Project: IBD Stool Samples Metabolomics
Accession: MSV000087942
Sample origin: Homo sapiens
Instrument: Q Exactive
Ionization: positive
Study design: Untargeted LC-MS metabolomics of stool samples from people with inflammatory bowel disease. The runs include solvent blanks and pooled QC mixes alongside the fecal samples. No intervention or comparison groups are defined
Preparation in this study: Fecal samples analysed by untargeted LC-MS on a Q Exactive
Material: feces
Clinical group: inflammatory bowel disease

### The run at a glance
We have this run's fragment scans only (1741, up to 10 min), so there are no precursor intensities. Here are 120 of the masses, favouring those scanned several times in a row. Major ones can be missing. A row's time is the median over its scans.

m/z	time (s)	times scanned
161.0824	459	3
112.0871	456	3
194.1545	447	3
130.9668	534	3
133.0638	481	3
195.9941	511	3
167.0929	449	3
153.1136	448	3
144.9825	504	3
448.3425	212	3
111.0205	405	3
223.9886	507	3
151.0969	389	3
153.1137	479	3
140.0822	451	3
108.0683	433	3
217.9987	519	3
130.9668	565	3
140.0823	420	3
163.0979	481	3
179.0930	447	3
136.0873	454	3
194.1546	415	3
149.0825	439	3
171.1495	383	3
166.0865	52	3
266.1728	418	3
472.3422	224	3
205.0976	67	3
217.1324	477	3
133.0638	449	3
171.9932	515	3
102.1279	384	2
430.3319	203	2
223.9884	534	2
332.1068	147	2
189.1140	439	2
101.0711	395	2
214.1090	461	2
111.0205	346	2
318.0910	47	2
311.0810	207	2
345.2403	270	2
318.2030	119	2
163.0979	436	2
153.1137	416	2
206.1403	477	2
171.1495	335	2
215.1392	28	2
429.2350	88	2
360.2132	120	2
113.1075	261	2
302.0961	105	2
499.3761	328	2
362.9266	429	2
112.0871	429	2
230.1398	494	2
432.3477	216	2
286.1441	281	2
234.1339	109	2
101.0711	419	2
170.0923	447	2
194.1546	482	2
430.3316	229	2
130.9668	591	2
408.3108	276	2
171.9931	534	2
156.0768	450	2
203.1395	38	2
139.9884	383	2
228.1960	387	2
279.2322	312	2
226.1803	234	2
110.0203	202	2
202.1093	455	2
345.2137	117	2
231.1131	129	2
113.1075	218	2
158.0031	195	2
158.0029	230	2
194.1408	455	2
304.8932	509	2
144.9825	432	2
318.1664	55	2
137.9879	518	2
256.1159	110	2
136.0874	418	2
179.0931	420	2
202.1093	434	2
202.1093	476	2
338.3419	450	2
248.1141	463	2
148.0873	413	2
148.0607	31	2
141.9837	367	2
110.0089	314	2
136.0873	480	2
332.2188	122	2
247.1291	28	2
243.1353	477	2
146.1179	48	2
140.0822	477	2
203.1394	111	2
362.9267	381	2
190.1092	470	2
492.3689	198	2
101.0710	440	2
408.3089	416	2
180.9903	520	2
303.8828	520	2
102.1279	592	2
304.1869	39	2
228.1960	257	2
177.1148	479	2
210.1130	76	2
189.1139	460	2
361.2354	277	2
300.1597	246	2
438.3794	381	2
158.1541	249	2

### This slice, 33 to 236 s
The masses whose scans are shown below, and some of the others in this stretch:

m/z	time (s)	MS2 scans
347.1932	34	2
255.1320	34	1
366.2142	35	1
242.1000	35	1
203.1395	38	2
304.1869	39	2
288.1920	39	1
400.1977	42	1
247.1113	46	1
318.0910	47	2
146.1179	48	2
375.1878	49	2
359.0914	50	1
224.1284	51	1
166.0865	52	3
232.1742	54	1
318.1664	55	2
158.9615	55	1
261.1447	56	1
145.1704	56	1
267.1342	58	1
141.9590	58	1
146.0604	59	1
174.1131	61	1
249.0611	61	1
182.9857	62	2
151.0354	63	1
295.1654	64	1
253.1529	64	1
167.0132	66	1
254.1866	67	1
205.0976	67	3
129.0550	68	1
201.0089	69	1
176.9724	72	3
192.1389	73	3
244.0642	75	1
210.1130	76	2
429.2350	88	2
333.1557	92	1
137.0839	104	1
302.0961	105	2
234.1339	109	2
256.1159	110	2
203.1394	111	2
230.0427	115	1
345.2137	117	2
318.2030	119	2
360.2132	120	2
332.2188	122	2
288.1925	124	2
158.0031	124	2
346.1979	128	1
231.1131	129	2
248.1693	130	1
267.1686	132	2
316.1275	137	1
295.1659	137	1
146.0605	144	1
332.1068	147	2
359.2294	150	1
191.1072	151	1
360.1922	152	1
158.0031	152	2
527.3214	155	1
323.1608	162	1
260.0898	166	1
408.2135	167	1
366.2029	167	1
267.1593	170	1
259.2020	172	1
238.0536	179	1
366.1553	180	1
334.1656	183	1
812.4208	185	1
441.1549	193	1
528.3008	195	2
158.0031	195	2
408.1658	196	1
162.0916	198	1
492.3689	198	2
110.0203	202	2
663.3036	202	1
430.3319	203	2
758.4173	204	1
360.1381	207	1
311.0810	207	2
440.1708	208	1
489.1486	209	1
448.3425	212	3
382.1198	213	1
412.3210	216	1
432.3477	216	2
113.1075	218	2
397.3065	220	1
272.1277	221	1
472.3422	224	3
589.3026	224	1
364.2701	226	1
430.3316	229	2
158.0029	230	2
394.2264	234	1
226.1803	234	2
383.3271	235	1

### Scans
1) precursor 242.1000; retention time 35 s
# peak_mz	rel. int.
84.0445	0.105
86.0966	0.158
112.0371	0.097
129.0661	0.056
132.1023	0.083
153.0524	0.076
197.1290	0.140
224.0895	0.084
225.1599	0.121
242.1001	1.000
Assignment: [M+Na]+ of C9H17NO5; best candidate, uncertain: pantothenic acid, CC(C)(CO)C(O)C(=O)NCCC(=O)O.
Peaks:
  84.0445 C4H6NO+ (loss of C5H11NaO4)
  86.0966 C5H12N+ (loss of C4H5NaO5)
  112.0371 C3H7NNaO2+ (loss of C6H10O3)
  132.1023 C6H14NO2+ (loss of C3H3NaO3)
  153.0524 C6H10NaO3+ (loss of C3H7NO2)
  224.0895 C9H15NNaO4+ (loss of H2O)
  242.1001 C9H17NNaO5+ (precursor)
Chance of each structure for C9H17NO5 [M+Na]+:
  0.59 pantothenic acid, CC(C)(CO)C(O)C(=O)NCCC(=O)O
  0.41 none of these

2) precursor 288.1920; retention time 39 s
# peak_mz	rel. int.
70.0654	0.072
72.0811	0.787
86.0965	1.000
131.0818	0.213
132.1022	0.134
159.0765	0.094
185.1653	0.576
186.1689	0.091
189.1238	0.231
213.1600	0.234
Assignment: Tentatively Ile-Val-Gly, CCC(C)C(N)C(=O)NC(C(=O)NCC(=O)O)C(C)C or a related isomer (C13H25N3O4, [M+H]+). Likely class: Polypeptides.
Peaks:
  70.0654 C4H8N+
  72.0811 C4H10N+
  86.0965 C5H12N+
  131.0818 C5H11N2O2+ (loss of C8H15NO2)
  132.1022 C6H14NO2+ (loss of C7H12N2O2)
  159.0765 C6H11N2O3+ (loss of C7H15NO)
  185.1653 C10H21N2O+ (loss of C3H5NO3)
  189.1238 C8H17N2O3+ (loss of C5H9NO)
  213.1600 C11H21N2O2+ (loss of C2H5NO2)
Chance of each structure for C13H25N3O4 [M+H]+:
  0.43 Ile-Val-Gly, CCC(C)C(N)C(=O)NC(C(=O)NCC(=O)O)C(C)C
  0.04 Val-Ile-Gly, CCC(C)C(NC(=O)C(N)C(C)C)C(=O)NCC(=O)O
  0.53 none of these

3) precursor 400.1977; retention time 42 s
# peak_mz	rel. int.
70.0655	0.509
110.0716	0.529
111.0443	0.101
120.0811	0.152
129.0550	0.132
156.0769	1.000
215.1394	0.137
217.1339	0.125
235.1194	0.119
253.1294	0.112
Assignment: Tentatively NC(Cc1ccccc1)C(=O)N1CCCC1C(=O)NC(Cc1cnc[nH]1)C(=O)O or a related isomer (C20H25N5O4, [M+H]+). Likely class: Polypeptides.
Peaks:
  70.0655 C4H8N+
  110.0716 C5H8N3+
  111.0443 C6H7O2+
  120.0811 C8H10N+
  129.0550 C6H9O3+
  156.0769 C6H10N3O2+
  215.1394 C10H19N2O3+ (loss of C10H7N3O)
  217.1339 C13H17N2O+ (loss of C7H9N3O3)
  235.1194 C11H15N4O2+ (loss of C9H11NO2)
  253.1294 C11H17N4O3+ (loss of C9H9NO)

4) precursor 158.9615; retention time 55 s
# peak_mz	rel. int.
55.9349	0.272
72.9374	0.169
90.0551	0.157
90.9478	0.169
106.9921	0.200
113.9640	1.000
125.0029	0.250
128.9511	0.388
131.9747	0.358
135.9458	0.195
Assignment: Reads as salt cluster ion.

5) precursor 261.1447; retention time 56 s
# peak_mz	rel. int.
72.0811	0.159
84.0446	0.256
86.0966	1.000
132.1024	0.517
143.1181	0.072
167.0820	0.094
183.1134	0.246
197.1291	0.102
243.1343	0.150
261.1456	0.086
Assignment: C11H21N2O5+; most likely C11H20N2O5 as [M+H]+. No structure assigned. Likely class: Carboxylic acids and derivatives. A better scan would help confirm this.
Peaks:
  72.0811 C4H10N+ (loss of C7H11NO5)
  84.0446 C4H6NO+ (loss of C7H15NO4)
  86.0966 C5H12N+ (loss of C6H9NO5)
  132.1024 C6H14NO2+ (loss of C5H7NO3)
  143.1181 C7H15N2O+ (loss of C4H6O4)
  167.0820 C8H11N2O2+
  183.1134 C9H15N2O2+ (loss of C2H6O3)
  197.1291 C10H17N2O2+ (loss of CH2O2 + H2O)
  243.1343 C11H19N2O4+ (loss of H2O)
  261.1456 C11H21N2O5+ (precursor)
Chance of each structure for C11H20N2O5 [M+H]+:
  0.07 gamma-Glutamylleucine, CC(C)CC(NC(=O)CCC(N)C(=O)O)C(=O)O
  0.05 gamma-Glu-Ile, CCC(C)C(NC(=O)CCC(N)C(=O)O)C(=O)O
  0.88 none of these

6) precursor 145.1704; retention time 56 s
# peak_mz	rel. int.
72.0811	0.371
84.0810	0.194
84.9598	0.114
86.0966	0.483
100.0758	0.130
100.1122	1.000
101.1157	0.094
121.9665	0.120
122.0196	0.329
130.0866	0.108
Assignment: C8H21N2+; most likely C8H20N2 as [M+H]+. No structure assigned. Likely class: Organonitrogen compounds.
Peaks:
  72.0811 C4H10N+ (loss of C4H11N)
  86.0966 C5H12N+ (loss of C3H9N)
  100.1122 C6H14N+ (loss of C2H7N)

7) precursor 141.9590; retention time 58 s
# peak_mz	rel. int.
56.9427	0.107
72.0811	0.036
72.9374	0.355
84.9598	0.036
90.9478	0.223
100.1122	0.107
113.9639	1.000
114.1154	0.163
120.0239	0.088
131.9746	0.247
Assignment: Reads as inorganic or metal-containing ion.

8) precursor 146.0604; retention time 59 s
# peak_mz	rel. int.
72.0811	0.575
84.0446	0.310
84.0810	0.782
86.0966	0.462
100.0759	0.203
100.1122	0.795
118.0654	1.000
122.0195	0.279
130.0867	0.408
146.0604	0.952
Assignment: The ion is C9H8NO+. A better scan would help confirm this. Much of the strong signal is not assigned to this ion.

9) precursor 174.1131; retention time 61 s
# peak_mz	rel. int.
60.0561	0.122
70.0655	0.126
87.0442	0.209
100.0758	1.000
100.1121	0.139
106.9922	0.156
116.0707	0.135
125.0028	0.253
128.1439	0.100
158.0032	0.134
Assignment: C8H16NO3+; most likely C8H15NO3 as [M+H]+. No structure assigned.
Peaks:
  70.0655 C4H8N+ (loss of C4H8O3)
  87.0442 C4H7O2+ (loss of C4H9NO)
  100.0758 C5H10NO+ (loss of C3H6O2)
  100.1121 C6H14N+ (loss of C2H2O3)
  116.0707 C5H10NO2+ (loss of C3H6O)

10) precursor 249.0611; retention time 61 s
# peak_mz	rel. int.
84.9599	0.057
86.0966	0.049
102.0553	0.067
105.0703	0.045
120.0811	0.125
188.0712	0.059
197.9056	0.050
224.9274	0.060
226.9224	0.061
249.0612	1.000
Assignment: Low-mass fragments fit 102.0553 C4H8NO2+. No confident formula. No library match.

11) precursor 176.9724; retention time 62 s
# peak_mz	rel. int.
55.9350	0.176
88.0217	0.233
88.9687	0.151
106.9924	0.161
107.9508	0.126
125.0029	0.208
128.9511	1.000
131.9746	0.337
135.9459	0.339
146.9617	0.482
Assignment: Reads as inorganic or metal-containing ion.

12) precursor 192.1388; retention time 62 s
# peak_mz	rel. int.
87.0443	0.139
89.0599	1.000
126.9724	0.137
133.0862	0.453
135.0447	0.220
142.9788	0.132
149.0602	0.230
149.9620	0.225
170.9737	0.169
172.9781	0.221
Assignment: The ion is C12H18NO+. A better scan would help confirm this. Much of the strong signal is not assigned to this ion.

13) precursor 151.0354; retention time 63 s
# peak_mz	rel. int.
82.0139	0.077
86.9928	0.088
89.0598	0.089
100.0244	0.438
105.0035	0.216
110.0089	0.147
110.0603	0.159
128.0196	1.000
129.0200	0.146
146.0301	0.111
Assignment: Likely magnesium adduct ion: MgC5H7N2O2+.

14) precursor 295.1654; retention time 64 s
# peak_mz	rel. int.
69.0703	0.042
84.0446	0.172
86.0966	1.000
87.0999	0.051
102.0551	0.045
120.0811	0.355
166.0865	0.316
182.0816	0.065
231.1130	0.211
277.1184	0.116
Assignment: Tentatively H-Leu-Tyr-OH, CC(C)CC(N)C(=O)NC(Cc1ccc(O)cc1)C(=O)O or a related isomer (C15H22N2O4, [M+H]+). Likely class: Carboxylic acids and derivatives.
Peaks:
  69.0703 C5H9+
  84.0446 C4H6NO+
  86.0966 C5H12N+
  102.0551 C4H8NO2+ (loss of C11H15NO2)
  120.0811 C8H10N+ (loss of C7H13NO4)
  166.0865 C9H12NO2+ (loss of C6H11NO2)
  182.0816 C9H12NO3+ (loss of C6H11NO)
  231.1130 C13H15N2O2+

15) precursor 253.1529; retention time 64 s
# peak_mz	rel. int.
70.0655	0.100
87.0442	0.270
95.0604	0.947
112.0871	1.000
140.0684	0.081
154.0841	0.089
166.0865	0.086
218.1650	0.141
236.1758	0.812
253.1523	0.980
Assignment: Ion formula probably C11H22N2NaO3+.

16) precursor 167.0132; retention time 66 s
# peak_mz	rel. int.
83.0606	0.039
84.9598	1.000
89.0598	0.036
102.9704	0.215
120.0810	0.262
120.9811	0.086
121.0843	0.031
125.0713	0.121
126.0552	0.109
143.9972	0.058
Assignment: Likely calcium adduct ion: CaC5H7N2O2+.

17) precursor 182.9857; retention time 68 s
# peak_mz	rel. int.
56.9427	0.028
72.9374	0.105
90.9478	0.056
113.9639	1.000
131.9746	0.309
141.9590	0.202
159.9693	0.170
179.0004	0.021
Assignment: Reads as inorganic or metal-containing ion.

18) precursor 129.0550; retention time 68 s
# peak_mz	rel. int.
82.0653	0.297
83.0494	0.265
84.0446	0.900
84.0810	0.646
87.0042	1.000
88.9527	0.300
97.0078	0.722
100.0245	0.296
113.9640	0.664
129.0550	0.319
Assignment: Precursor loses CH2O2 to 83.0494. Low-mass fragments fit 84.0446 C4H6NO+, 83.0494 C5H7O+. No confident formula. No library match.

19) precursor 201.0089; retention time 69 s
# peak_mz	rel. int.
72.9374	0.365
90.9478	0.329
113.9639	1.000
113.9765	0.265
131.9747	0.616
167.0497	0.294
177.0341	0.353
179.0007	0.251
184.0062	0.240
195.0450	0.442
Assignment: Reads as inorganic or metal-containing ion.

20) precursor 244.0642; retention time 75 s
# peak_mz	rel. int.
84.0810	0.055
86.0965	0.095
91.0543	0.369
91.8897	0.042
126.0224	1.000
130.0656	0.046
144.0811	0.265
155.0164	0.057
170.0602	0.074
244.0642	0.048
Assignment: [M+H]+ of C10H13NO4S; best candidate, uncertain: phenylacetyltaurine, O=C(Cc1ccccc1)NCCS(=O)(=O)O.
Peaks:
  84.0810 C5H10N+ (loss of C5H4O4S)
  91.0543 C7H7+ (loss of C3H7NO4S)
  126.0224 C2H8NO3S+ (loss of C8H6O)
  130.0656 C9H8N+
  144.0811 C10H10N+
  155.0164 C7H7O2S+ (loss of C3H7NO2)
  244.0642 C10H14NO4S+ (precursor)
Chance of each structure for C10H13NO4S [M+H]+:
  0.63 phenylacetyltaurine, O=C(Cc1ccccc1)NCCS(=O)(=O)O
  0.37 none of these

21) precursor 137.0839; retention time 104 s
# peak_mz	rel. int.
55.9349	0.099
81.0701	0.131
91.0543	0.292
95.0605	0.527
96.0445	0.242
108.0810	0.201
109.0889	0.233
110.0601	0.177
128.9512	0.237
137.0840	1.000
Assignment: Precursor loses CO to 109.0889. Low-mass fragments fit 110.0601 C6H8NO+, 108.0810 C7H10N+, 96.0445 C5H6NO+, 95.0605 C5H7N2+, 91.0543 C7H7+, 81.0701 C6H9+. No confident formula. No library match.

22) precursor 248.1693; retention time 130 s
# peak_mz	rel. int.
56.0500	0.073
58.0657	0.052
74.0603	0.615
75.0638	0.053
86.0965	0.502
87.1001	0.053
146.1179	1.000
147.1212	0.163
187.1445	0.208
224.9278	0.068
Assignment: Low-mass fragments fit 146.1179 C7H16NO2+, 86.0965 C5H12N+, 74.0603 C3H8NO+, 58.0657 C3H8N+, 56.0500 C3H6N+. No confident formula. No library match.

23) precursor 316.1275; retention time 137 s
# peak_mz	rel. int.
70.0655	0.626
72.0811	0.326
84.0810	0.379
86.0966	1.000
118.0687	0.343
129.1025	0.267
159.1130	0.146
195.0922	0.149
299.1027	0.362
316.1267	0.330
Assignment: C14H19N3NaO4+; most likely C14H19N3O4 as [M+Na]+. No structure assigned. Likely class: Carboxylic acids and derivatives. Another ion of the same compound would help confirm this.
Peaks:
  70.0655 C4H8N+
  72.0811 C4H10N+
  84.0810 C5H10N+
  86.0966 C5H12N+
  129.1025 C6H13N2O+ (loss of C8H6NNaO3)
  159.1130 C7H15N2O2+ (loss of C7H4NNaO2)
  195.0922 C13H11N2+
  316.1267 C14H19N3NaO4+ (precursor)

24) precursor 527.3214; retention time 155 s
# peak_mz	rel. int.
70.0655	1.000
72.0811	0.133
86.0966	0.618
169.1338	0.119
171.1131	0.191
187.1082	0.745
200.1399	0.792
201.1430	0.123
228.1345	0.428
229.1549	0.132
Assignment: C24H43N6O7+; most likely C24H42N6O7 as [M+H]+. No structure assigned.
Peaks:
  70.0655 C4H8N+
  72.0811 C4H10N+
  86.0966 C5H12N+
  169.1338 C9H17N2O+
  171.1131 C8H15N2O2+
  187.1082 C8H15N2O3+
  200.1399 C9H18N3O2+
  228.1345 C10H18N3O3+
  229.1549 C11H21N2O3+

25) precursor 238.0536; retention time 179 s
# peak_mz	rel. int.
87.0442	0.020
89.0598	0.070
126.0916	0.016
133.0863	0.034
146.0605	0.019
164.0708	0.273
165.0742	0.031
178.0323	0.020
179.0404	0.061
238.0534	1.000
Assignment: Tentative formulas, best first: C11H12NO3S+ 0.88. Top candidate: [M+H]+ of C11H11NO3S. Under C11H12NO3S+: fragment formulas: 178.0323 C9H8NOS+, 164.0708 C9H10NO2+, 146.0605 C9H8NO+, 87.0442 C4H7O2+. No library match.

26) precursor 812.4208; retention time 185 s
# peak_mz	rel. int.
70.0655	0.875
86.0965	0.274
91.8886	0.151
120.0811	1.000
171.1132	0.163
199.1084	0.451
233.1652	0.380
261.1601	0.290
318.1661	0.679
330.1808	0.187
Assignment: C40H58N7O11+; most likely C40H57N7O11 as [M+H]+. No structure assigned. Likely class: Polypeptides.
Peaks:
  70.0655 C4H8N+
  86.0965 C5H12N+
  120.0811 C8H10N+
  171.1132 C8H15N2O2+
  199.1084 C9H15N2O3+
  233.1652 C14H21N2O+
  261.1601 C15H21N2O2+
  318.1661 C13H24N3O6+
  330.1808 C16H22N6O2+•

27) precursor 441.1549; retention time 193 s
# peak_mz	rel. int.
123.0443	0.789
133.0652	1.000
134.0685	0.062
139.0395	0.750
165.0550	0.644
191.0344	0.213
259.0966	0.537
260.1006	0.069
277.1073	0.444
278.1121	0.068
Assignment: Low-mass fragments fit 139.0395 C7H7O3+, 123.0443 C7H7O2+. No confident formula. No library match.

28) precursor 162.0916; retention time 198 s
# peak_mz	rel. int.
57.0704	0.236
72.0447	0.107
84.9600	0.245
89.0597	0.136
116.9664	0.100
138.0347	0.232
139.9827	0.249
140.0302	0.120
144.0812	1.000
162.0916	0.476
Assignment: [M+H]+ of C10H11NO; best candidate, uncertain: Indole-3-ethanol, OCCc1c[nH]c2ccccc12.
Peaks:
  57.0704 C4H9+ (loss of C6H3NO)
  72.0447 C3H6NO+ (loss of C7H6)
  144.0812 C10H10N+ (loss of H2O)
  162.0916 C10H12NO+ (precursor)
Chance of each structure for C10H11NO [M+H]+:
  0.66 Indole-3-ethanol, OCCc1c[nH]c2ccccc12
  0.34 none of these

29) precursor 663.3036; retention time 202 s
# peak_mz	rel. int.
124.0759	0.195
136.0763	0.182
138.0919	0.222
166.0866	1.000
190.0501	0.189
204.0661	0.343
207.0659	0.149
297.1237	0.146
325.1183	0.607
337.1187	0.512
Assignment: C35H43N4O9+; most likely C35H42N4O9 as [M+H]+. No structure assigned.
Peaks:
  124.0759 C7H10NO+
  136.0763 C8H10NO+
  138.0919 C8H12NO+
  166.0866 C9H12NO2+
  190.0501 C10H8NO3+
  204.0661 C11H10NO3+
  207.0659 C11H11O4+
  297.1237 C17H17N2O3+
  325.1183 C18H17N2O4+
  337.1187 C19H17N2O4+
Chance of each structure for C35H42N4O9 [M+H]+:
  0.13 COC(=O)C1C(=O)c2c([nH]c(Cc3[nH]c(C=O)c(C)c3CCO)c2C)C1c1[nH]c(CC2NC(=O)C(CCO)=C2C)c(C)c1CCC(=O)O (in silico)
  0.03 CC(=O)CCc1c(C2c3[nH]c(Cc4[nH]c(C=O)c(C)c4CCO)c(C)c3C(=O)C2C(=O)O)[nH]c(CC2NC(=O)C(C(O)CO)=C2C)c1C
  0.84 none of these

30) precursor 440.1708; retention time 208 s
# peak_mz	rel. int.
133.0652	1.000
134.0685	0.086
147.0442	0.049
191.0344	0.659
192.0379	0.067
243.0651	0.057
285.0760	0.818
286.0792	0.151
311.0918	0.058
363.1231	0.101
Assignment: Tentative formulas, best first: C24H26NO7+ 0.81; C16H30N3O9S+ 0.18. Under C24H26NO7+: fragment formulas: 363.1231 C22H19O5+, 311.0918 C18H15O5+, 285.0760 C16H13O5+, 243.0651 C14H11O4+, 191.0344 C10H7O4+, 147.0442 C9H7O2+, 133.0652 C9H9O+. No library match.

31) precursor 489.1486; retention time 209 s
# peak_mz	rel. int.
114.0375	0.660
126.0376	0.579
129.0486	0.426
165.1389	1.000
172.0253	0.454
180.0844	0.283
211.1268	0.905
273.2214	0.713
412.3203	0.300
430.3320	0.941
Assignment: Low-mass fragments fit 165.1389 C10H17N2+. No confident formula. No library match.

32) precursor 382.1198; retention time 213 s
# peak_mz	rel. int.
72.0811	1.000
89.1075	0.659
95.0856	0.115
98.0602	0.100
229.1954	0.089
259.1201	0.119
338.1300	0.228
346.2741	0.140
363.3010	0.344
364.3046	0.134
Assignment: Precursor loses CO2 to 338.1300. Low-mass fragments fit 98.0602 C5H8NO+, 95.0856 C7H11+, 89.1075 C4H13N2+, 72.0811 C4H10N+. No confident formula. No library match.

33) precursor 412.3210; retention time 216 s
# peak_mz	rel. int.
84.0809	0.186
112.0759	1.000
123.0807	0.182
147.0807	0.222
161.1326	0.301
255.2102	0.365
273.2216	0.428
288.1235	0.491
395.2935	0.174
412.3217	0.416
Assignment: Ion formula probably C27H42NO2+. Likely class: Steroids and steroid derivatives.
Peaks:
  84.0809 C5H10N+
  112.0759 C6H10NO+
  123.0807 C8H11O+
  147.0807 C10H11O+
  161.1326 C12H17+
  273.2216 C19H29O+ (loss of C8H13NO)
  412.3217 C27H42NO2+ (precursor)

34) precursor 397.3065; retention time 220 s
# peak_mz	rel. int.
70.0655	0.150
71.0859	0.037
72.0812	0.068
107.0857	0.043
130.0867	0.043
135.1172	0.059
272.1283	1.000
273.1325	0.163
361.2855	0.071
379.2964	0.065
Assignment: Ion formula probably C22H41N2O4+. A better scan would help confirm this. Much of the strong signal is not assigned to this ion.

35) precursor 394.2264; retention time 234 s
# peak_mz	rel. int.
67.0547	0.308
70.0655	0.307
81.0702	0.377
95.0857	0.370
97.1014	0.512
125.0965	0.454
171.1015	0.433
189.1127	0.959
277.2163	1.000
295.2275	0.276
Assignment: The ion is C18H36NO6S+. A better scan would help confirm this.
Peaks:
  67.0547 C5H7+
  81.0702 C6H9+
  95.0857 C7H11+
  97.1014 C7H13+
  125.0965 C8H13O+
  171.1015 C9H15O3+
  189.1127 C9H17O4+
  295.2275 C18H31O3+

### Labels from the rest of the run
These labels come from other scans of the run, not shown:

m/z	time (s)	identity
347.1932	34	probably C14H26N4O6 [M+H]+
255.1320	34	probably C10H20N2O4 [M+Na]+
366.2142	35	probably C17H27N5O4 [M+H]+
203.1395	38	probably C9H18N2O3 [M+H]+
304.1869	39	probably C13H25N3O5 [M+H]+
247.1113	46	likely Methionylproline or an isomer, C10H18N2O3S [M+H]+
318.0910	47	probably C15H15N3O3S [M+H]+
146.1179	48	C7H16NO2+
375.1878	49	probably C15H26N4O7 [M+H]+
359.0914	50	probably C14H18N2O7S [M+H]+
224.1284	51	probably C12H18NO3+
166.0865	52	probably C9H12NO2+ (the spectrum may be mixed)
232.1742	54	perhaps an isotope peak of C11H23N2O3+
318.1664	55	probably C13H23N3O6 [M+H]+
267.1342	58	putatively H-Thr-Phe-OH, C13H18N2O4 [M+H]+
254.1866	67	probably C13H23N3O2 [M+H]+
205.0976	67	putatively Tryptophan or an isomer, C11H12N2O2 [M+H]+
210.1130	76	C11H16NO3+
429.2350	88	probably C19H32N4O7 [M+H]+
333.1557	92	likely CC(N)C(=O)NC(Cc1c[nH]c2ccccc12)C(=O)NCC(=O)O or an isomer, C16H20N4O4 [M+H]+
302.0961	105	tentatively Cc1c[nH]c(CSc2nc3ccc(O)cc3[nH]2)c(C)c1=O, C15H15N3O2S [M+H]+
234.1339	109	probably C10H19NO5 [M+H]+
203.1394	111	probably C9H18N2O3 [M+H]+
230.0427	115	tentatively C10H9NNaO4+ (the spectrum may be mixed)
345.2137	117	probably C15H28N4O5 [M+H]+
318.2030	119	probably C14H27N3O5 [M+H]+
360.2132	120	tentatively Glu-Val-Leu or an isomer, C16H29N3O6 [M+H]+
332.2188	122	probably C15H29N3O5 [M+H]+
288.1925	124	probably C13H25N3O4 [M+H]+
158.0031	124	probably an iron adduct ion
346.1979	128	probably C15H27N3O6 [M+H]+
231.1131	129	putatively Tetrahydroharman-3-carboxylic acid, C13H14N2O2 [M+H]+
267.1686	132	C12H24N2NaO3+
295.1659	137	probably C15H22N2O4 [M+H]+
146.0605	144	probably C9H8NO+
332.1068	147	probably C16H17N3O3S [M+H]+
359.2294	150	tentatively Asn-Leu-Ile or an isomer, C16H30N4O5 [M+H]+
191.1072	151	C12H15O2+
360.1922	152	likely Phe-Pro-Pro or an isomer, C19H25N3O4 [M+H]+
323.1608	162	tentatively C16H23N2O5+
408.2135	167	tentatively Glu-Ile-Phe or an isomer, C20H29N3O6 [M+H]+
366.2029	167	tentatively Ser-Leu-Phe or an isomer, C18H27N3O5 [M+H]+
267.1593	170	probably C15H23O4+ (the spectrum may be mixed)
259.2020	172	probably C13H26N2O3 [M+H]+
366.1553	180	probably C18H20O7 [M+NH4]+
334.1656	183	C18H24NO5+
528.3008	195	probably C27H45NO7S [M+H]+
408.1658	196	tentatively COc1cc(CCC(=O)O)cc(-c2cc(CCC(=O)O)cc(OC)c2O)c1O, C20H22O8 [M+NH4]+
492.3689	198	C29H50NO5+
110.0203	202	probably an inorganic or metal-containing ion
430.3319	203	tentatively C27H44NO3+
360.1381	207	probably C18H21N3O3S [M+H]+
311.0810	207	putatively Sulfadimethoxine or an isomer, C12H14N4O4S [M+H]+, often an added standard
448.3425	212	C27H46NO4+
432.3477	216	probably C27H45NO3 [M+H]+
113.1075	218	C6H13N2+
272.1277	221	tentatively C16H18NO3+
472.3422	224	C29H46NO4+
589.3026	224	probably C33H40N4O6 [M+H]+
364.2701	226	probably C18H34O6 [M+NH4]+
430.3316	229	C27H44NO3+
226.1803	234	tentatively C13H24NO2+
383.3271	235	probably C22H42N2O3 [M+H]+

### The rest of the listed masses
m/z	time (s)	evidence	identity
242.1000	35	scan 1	tentatively pantothenic acid, C9H17NO5 [M+Na]+
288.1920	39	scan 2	tentatively Ile-Val-Gly or an isomer, C13H25N3O4 [M+H]+
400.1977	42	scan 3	tentatively NC(Cc1ccccc1)C(=O)N1CCCC1C(=O)NC(Cc1cnc[nH]1)C(=O)O or an isomer, C20H25N5O4 [M+H]+
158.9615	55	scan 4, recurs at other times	probably a salt cluster ion (perhaps background, or a peak's tail)
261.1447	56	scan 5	probably C11H20N2O5 [M+H]+
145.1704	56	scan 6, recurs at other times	probably C8H20N2 [M+H]+ (perhaps background, or a peak's tail)
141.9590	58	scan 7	probably an inorganic or metal-containing ion
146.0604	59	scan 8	probably C9H8NO+ (the spectrum may be mixed)
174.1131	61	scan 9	probably C8H15NO3 [M+H]+
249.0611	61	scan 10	no label
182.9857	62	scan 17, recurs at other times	probably an inorganic or metal-containing ion (perhaps background, or a peak's tail)
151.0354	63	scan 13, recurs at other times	probably a magnesium adduct ion (perhaps background, or a peak's tail)
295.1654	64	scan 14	tentatively H-Leu-Tyr-OH or an isomer, C15H22N2O4 [M+H]+
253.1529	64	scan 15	tentatively C11H22N2NaO3+
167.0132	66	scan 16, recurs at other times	probably a calcium adduct ion (perhaps background, or a peak's tail)
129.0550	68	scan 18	no label
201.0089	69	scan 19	probably an inorganic or metal-containing ion
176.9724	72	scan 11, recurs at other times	probably an inorganic or metal-containing ion (perhaps background, or a peak's tail)
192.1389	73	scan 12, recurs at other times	probably C12H18NO+ (the spectrum may be mixed) (perhaps background, or a peak's tail)
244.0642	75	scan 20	tentatively phenylacetyltaurine, C10H13NO4S [M+H]+
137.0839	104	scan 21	no label
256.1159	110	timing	probably [M+Na]+ of the molecule that gives 234.1339 (C10H19NO5)
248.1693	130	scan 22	no label
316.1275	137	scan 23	probably C14H19N3O4 [M+Na]+
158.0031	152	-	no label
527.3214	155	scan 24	probably C24H42N6O7 [M+H]+
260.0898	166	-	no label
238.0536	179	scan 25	no label
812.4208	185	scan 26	probably C40H57N7O11 [M+H]+
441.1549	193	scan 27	no label
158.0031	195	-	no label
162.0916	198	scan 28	tentatively Indole-3-ethanol, C10H11NO [M+H]+
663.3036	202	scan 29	probably C35H42N4O9 [M+H]+
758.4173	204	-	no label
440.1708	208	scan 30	no label
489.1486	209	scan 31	no label
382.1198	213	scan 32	no label
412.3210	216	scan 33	tentatively C27H42NO2+
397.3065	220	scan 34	tentatively C22H41N2O4+ (the spectrum may be mixed)
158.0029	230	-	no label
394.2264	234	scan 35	probably C18H36NO6S+

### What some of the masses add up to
- At 109 s, 2 masses probably come from one molecule, C10H19NO5: 234.1339 [M+H]+ and 256.1159 [M+Na]+.